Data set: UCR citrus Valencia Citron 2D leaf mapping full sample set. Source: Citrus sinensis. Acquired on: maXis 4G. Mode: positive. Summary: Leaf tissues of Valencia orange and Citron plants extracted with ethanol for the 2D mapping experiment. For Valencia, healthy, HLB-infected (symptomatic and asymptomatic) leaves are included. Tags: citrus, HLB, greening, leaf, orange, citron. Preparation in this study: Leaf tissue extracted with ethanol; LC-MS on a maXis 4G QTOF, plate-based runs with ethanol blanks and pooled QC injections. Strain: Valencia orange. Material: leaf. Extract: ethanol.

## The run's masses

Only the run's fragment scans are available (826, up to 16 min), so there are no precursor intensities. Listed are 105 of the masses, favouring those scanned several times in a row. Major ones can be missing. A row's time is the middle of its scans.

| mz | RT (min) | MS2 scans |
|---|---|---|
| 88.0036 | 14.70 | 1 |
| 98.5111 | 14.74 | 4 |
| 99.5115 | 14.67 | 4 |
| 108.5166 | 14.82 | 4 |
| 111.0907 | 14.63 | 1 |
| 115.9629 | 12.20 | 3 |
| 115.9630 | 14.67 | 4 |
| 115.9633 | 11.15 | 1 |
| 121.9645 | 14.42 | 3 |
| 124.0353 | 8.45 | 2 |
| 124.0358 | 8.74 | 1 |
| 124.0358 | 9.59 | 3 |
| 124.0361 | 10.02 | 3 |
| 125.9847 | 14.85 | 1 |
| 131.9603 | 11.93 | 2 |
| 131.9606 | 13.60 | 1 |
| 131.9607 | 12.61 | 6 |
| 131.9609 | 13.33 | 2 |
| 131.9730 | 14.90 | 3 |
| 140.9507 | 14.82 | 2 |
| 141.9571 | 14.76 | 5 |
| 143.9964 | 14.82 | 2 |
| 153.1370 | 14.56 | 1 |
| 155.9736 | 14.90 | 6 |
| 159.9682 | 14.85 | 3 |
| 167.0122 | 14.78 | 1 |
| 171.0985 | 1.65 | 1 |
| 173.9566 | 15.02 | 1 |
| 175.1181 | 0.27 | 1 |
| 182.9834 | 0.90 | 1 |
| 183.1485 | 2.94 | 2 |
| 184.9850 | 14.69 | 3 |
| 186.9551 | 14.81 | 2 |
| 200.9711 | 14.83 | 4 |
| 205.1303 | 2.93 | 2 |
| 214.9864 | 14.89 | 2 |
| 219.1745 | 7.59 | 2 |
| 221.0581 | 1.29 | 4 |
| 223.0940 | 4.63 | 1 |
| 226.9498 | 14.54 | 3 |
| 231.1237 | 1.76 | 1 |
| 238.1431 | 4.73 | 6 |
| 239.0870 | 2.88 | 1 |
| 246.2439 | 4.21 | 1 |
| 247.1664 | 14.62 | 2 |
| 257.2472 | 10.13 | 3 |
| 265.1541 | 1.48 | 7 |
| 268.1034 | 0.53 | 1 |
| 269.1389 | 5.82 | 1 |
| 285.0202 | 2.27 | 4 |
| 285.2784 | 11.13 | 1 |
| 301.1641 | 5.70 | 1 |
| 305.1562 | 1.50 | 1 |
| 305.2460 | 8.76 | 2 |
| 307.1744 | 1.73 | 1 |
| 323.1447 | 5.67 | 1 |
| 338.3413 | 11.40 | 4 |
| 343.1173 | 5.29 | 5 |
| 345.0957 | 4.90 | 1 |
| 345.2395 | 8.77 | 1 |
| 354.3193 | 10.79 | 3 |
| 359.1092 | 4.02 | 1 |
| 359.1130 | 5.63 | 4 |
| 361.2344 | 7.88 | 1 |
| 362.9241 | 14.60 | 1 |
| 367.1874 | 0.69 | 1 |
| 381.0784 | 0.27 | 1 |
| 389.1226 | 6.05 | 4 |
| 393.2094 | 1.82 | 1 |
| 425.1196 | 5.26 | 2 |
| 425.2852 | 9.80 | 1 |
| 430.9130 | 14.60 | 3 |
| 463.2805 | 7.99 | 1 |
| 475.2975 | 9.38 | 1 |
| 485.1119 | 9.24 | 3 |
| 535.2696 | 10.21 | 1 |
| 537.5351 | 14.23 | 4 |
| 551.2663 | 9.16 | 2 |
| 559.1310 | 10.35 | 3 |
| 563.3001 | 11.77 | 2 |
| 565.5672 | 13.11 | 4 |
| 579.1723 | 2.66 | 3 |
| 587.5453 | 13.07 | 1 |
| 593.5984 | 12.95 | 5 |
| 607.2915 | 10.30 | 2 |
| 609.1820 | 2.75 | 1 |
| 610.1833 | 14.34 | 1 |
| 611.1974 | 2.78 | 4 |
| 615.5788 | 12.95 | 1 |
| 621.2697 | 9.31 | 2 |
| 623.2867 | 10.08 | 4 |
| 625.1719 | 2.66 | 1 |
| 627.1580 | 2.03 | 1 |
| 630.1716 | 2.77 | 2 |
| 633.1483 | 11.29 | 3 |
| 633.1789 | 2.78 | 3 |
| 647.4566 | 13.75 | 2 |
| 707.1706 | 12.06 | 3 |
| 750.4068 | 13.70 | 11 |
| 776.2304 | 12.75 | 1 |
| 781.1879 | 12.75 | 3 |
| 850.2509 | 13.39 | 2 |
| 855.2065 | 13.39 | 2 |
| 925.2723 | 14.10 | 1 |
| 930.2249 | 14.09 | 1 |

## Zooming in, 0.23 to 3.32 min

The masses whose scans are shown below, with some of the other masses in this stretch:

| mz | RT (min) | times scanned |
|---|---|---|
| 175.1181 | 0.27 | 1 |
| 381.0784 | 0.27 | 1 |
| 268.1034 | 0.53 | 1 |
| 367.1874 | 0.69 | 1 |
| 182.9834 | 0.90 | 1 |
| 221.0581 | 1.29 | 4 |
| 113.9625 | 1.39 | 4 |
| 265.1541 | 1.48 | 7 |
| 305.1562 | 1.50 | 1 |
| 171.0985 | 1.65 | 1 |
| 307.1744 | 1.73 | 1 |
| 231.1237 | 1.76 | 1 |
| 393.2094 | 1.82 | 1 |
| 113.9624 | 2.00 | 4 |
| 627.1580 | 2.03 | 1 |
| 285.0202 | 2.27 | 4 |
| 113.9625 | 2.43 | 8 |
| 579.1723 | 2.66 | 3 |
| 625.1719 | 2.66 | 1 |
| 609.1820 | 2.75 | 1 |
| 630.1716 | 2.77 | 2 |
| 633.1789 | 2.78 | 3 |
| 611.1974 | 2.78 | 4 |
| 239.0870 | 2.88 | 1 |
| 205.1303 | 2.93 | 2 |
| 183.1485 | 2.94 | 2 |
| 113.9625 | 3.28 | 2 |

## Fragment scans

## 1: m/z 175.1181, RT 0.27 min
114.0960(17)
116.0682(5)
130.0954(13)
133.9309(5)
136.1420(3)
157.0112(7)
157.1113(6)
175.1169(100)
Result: Best ion formula, uncertain: C6H15N4O2+.

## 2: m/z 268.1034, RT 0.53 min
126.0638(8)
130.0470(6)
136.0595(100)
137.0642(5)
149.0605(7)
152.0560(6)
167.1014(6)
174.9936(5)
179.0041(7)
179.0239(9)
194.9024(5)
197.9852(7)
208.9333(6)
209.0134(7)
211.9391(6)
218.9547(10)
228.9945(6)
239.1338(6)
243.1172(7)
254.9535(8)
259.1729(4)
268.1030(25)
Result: [M+H]+ of C10H13N5O4; a weak lead is Adenosine, Nc1ncnc2c1ncn2C1OC(CO)C(O)C1O or something close to it. A better scan would help confirm this. Estimated probability 0.61.
Fragment ions: m/z 268.1030 precursor | m/z 152.0560 C5H6N5O+ (C5H8O3 lost) | m/z 136.0595 C4H10NO4+ (C6H4N4 lost)
Chance of each structure for C10H13N5O4 [M+H]+: 30% Adenosine, Nc1ncnc2c1ncn2C1OC(CO)C(O)C1O | 70% something else

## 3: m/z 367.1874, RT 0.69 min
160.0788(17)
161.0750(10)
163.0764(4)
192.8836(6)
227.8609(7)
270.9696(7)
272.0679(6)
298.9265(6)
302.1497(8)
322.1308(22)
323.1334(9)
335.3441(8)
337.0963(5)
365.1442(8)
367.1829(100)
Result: The ion is C18H27N2O6+. A better scan would help confirm this.

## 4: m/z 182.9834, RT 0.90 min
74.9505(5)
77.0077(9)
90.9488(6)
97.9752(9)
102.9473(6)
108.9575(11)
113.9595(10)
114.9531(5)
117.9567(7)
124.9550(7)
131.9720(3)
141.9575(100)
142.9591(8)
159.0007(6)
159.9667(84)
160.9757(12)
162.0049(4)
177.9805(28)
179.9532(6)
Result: Reads as inorganic or metal-containing ion. Estimated probability 0.80.

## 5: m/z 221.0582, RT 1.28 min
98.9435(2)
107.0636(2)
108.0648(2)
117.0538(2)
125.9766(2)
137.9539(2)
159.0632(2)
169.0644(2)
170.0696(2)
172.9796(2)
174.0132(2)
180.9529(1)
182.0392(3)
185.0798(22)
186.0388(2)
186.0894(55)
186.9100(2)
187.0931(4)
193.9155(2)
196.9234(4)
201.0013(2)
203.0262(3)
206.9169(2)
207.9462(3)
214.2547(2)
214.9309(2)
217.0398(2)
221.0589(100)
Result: Ion C10H10ClN4+, likely [M+H]+ of C10H9ClN4; structure open. A better scan would help confirm this. Estimated probability 0.92.

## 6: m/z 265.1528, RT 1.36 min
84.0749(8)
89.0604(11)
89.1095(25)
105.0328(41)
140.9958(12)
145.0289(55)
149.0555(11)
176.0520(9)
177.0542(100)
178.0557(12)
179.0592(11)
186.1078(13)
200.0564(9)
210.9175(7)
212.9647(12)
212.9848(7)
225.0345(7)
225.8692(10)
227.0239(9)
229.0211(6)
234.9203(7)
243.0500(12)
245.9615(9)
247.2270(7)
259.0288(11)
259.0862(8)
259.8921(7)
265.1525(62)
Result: [M+H]+ of C14H20N2O3; probably Feruloylputrescine, COc1cc(C=CC(=O)NCCCCN)ccc1O or a near isomer. Estimated probability 0.74.
Fragment ions: m/z 265.1525 precursor | m/z 177.0542 C10H9O3+ (C4H12N2 lost) | m/z 145.0289 C9H5O2+ | m/z 105.0328 C7H5O+ (C7H16N2O2 lost)
Chance of each structure for C14H20N2O3 [M+H]+: 45% Feruloylputrescine, COc1cc(C=CC(=O)NCCCCN)ccc1O | 16% COc1ccc(C=CC(=O)NCCCCN)cc1O | 39% something else

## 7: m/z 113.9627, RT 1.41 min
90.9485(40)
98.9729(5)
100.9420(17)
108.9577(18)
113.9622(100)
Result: Reads as inorganic or metal-containing ion. A better scan would help confirm this. Estimated probability 0.67.

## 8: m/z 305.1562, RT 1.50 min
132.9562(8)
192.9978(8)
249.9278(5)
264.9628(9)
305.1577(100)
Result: The ion is C12H26NaO7+. Another ion of the same compound would help confirm this.

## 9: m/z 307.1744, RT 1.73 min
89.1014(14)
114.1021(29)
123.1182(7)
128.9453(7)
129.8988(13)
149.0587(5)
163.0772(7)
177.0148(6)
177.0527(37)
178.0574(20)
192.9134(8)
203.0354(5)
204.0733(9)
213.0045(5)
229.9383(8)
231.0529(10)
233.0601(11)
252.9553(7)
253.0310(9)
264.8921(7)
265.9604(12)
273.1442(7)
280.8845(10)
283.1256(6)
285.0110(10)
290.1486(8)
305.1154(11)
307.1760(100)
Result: Best ion formula, uncertain: C15H23N4O3+. A better scan would help confirm this.

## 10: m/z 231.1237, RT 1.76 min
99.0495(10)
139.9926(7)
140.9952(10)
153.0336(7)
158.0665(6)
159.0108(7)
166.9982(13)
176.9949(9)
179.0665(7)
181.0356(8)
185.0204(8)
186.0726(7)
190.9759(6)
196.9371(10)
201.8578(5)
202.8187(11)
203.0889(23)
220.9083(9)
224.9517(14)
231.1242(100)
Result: Best ion formula, uncertain: C12H15N4O+. A better scan would help confirm this.

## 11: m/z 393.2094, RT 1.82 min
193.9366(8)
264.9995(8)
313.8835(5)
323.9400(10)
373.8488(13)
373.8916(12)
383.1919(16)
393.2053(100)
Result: The ion is C16H34NaO9+. Another ion of the same compound would help confirm this.

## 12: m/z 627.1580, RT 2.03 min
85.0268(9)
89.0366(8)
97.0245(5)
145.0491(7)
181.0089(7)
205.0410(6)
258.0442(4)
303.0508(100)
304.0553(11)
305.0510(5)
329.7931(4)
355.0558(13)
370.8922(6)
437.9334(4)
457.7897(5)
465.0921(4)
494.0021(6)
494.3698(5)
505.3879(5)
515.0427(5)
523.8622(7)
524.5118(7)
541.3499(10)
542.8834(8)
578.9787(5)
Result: Ion C27H31O17+, likely [M+H]+ of C27H30O17; structure open. Estimated probability 0.76.
Fragment ions: m/z 305.0510 C11H13O10+ | m/z 303.0508 C15H11O7+ | m/z 145.0491 C6H9O4+ | m/z 85.0268 C4H5O2+
Chance of each structure for C27H30O17 [M+H]+: 7% q-Gal-glu, O=c1c(OC2OC(CO)C(O)C(O)C2O)c(-c2ccc(O)c(O)c2)oc2cc(OC3OC(CO)C(O)C(O)C3O)cc(O)c12 | 6% O=c1c(OC2OC(C(O)CO)C(O)C2OC2OC(CO)C(O)C(O)C2O)c(-c2ccc(O)c(O)c2)oc2cc(O)cc(O)c12 | 87% something else

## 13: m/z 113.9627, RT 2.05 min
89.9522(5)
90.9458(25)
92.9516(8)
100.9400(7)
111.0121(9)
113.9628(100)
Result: Reads as iron adduct ion (FeC2H4NO+). A better scan would help confirm this. Estimated probability 0.91.

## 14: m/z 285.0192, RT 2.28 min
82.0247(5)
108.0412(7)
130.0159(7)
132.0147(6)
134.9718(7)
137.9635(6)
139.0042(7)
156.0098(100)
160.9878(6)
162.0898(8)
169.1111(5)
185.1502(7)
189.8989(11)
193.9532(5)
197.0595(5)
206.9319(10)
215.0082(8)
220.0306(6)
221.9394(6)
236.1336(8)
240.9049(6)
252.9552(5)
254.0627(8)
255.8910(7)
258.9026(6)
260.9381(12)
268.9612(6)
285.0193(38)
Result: Tentatively Sulfaclozine, Nc1ccc(S(=O)(=O)Nc2cncc(Cl)n2)cc1 (C10H9ClN4O2S, [M+H]+). Estimated probability 0.56.
Fragment ions: m/z 285.0193 precursor | m/z 197.0595 C8H10ClN4+ (C2O2S lost) | m/z 139.0042 C6H4ClN2+ (C4H6N2O2S lost) | m/z 130.0159 C4H5ClN3+ (C6H5NO2S lost)
Chance of each structure for C10H9ClN4O2S [M+H]+: 56% Sulfaclozine, Nc1ccc(S(=O)(=O)Nc2cncc(Cl)n2)cc1 | 29% Sulfachloropyridazine, Nc1ccc(S(=O)(=O)Nc2ccc(Cl)nn2)cc1 | 15% something else

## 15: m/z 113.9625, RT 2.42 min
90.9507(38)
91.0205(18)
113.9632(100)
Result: Reads as inorganic or metal-containing ion. A better scan would help confirm this. Estimated probability 0.77.

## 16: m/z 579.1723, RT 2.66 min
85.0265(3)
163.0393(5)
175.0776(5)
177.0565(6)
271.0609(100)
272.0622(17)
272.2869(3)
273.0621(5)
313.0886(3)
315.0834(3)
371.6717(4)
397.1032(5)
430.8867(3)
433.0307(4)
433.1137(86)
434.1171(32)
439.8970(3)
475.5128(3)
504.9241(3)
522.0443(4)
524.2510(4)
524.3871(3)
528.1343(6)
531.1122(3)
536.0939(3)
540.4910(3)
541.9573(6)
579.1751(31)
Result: [M+H]+ of C27H30O14; a weak lead is Isorhoifolin, CC1OC(OCC2OC(Oc3cc(O)c4c(=O)cc(-c5ccc(O)cc5)oc4c3)C(O)C(O)C2O)C(O)C(O)C1O or something close to it. Estimated probability 0.66.
Fragment ions: m/z 579.1751 precursor | m/z 433.1137 C21H21O10+ (C6H10O4 lost) | m/z 397.1032 C25H17O5+ | m/z 271.0609 C15H11O5+ | m/z 163.0393 C9H7O3+

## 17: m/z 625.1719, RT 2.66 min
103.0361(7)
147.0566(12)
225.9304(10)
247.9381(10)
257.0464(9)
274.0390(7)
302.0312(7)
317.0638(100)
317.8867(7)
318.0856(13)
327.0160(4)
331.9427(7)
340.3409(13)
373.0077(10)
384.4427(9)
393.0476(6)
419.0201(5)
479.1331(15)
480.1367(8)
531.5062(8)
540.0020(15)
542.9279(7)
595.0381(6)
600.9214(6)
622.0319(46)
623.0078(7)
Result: The ion is C28H33O16+. A better scan would help confirm this. Estimated probability 0.97.
Fragment ions: m/z 479.1331 C26H23O9+ | m/z 419.0201 C18H11O12+ | m/z 393.0476 C10H17O16+ | m/z 327.0160 C9H11O13+ | m/z 317.0638 C16H13O7+

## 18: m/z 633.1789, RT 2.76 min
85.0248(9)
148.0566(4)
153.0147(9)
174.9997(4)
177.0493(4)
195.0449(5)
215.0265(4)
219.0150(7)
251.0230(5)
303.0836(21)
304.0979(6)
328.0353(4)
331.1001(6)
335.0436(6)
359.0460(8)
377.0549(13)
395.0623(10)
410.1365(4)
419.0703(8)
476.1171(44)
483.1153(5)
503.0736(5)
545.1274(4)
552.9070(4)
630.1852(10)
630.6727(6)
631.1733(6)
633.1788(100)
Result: Best ion formula, uncertain: C28H34NaO15+. Estimated probability 0.84.
Fragment ions: m/z 483.1153 C21H23O13+ (C7H11NaO2 lost) | m/z 395.0623 C17H15O11+ | m/z 359.0460 C10H15O14+ | m/z 195.0449 C13H7O2+ | m/z 174.9997 C7H4NaO4+ | m/z 153.0147 C5H6NaO4+ | m/z 85.0248 C2H6NaO2+
Chance of each structure for C28H34O15 [M+Na]+: 15% Hesperidin, COc1ccc(C2CC(=O)c3c(O)cc(OC4OC(COC5OC(C)C(O)C(O)C5O)C(O)C(O)C4O)cc3O2)cc1O | 4% COc1ccc(C2CC(=O)c3c(O)cc(OC4OCC(O)(COC5OC(C)C(O)C(O)C5O)C(O)C4O)cc3O2)cc1O | 4% Neohesperidin, COc1ccc(C2CC(=O)c3c(O)cc(OC4OC(CO)C(O)C(O)C4OC4OC(C)C(O)C(O)C4O)cc3O2)cc1O | 3% COc1cc(C2=C(OC3OC(COC4OC(C)C(O)C(O)C4O)C(O)C(O)C3O)C=C3C(O)=CC(O)=CC3O2)ccc1O | 3% COc1ccc(C2CC(=O)c3c(O)cc(OC4OC(CO)C(OC5OC(C)C(O)C(O)C5O)C(O)C4O)cc3O2)cc1O | 71% something else

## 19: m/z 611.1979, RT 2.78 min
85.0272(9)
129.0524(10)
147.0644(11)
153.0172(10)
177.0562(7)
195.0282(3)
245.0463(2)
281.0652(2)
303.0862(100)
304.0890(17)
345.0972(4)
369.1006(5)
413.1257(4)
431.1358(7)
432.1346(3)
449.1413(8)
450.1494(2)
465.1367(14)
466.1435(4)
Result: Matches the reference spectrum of Hesperidin. Formula C28H34O15, ion [M+H]+, structure COc1ccc(C2CC(=O)c3c(O)cc(OC4OC(COC5OC(C)C(O)C(O)C5O)C(O)C(O)C4O)cc3O2)cc1O. The spectrum does not separate it from Neohesperidin (COc1ccc(C2CC(=O)c3c(O)cc(OC4OC(CO)C(O)C(O)C4OC4OC(C)C(O)C(O)C4O)cc3O2)cc1O).
Fragment ions: m/z 465.1367 C22H25O11+ (C6H10O4 lost) | m/z 449.1413 C22H25O10+ (C6H10O5 lost) | m/z 413.1257 C15H25O13+ (C13H10O2 lost) | m/z 369.1006 C13H21O12+ | m/z 345.0972 C18H17O7+ | m/z 303.0862 C16H15O6+ | m/z 195.0282 C9H7O5+ | m/z 153.0172 C7H5O4+ | m/z 147.0644 C6H11O4+ | m/z 85.0272 C4H5O2+

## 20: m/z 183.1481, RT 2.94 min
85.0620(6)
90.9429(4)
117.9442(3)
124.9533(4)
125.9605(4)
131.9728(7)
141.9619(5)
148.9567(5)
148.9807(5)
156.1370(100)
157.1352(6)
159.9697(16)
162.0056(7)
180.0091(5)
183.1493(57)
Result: Ion C10H19N2O+, likely [M+H]+ of C10H18N2O; structure open. A better scan would help confirm this. Estimated probability 0.91.
Fragment ions: m/z 183.1493 precursor | m/z 156.1370 C9H18NO+ (HCN lost)

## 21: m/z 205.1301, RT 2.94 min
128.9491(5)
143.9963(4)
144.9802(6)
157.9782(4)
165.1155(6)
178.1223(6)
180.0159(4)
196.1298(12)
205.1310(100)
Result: Elutes with scan 20, and the two masses fit one molecule, C10H18N2O, as [M+H]+ there and [M+Na]+ here. So this ion is probably C10H18N2NaO+.

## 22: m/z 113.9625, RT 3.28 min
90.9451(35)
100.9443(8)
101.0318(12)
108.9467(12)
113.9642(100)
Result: Reads as iron adduct ion (FeC2H4NO+). A better scan would help confirm this. Estimated probability 0.93.

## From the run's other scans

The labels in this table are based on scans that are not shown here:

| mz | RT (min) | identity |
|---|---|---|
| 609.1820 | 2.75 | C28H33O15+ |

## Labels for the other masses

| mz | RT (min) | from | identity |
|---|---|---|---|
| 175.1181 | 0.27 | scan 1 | tentatively C6H15N4O2+ |
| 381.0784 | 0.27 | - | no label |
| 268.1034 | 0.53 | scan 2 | tentatively Adenosine or an isomer, C10H13N5O4 [M+H]+ |
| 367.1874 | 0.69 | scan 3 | probably C18H27N2O6+ |
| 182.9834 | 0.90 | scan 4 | probably an inorganic or metal-containing ion |
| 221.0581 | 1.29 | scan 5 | probably C10H9ClN4 [M+H]+ |
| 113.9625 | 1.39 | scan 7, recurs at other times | probably an inorganic or metal-containing ion (perhaps background, or a peak's tail) |
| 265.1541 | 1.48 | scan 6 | likely Feruloylputrescine or an isomer, C14H20N2O3 [M+H]+ |
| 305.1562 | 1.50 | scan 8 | probably C12H26NaO7+ |
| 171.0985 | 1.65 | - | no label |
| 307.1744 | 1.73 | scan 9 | tentatively C15H23N4O3+ |
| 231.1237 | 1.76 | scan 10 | tentatively C12H15N4O+ |
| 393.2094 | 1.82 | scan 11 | probably C16H34NaO9+ |
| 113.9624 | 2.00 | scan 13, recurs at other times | probably an iron adduct ion (perhaps background, or a peak's tail) |
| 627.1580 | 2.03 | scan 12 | probably C27H30O17 [M+H]+ |
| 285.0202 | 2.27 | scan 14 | tentatively Sulfaclozine, C10H9ClN4O2S [M+H]+, often an added standard |
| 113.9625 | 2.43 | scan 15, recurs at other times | probably an inorganic or metal-containing ion (perhaps background, or a peak's tail) |
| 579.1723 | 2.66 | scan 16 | tentatively Isorhoifolin or an isomer, C27H30O14 [M+H]+ |
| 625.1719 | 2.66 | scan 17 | probably C28H33O16+ |
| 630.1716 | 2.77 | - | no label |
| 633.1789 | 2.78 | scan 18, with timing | probably [M+Na]+ of the molecule that gives 611.1974 (putatively Hesperidin or an isomer) |
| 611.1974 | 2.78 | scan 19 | putatively Hesperidin or an isomer, C28H34O15 [M+H]+ |
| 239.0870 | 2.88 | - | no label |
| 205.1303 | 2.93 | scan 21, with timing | probably [M+Na]+ of the molecule that gives 183.1485 (C10H18N2O) |
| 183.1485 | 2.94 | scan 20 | probably C10H18N2O [M+H]+ |
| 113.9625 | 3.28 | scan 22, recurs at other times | probably an iron adduct ion (perhaps background, or a peak's tail) |

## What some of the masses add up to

- At 2.78 min, 2 masses probably come from one molecule, putatively Hesperidin or an isomer (C28H34O15): 611.1974 [M+H]+ and 633.1789 [M+Na]+.
- At 2.94 min, 2 masses probably come from one molecule, C10H18N2O: 183.1485 [M+H]+ and 205.1303 [M+Na]+.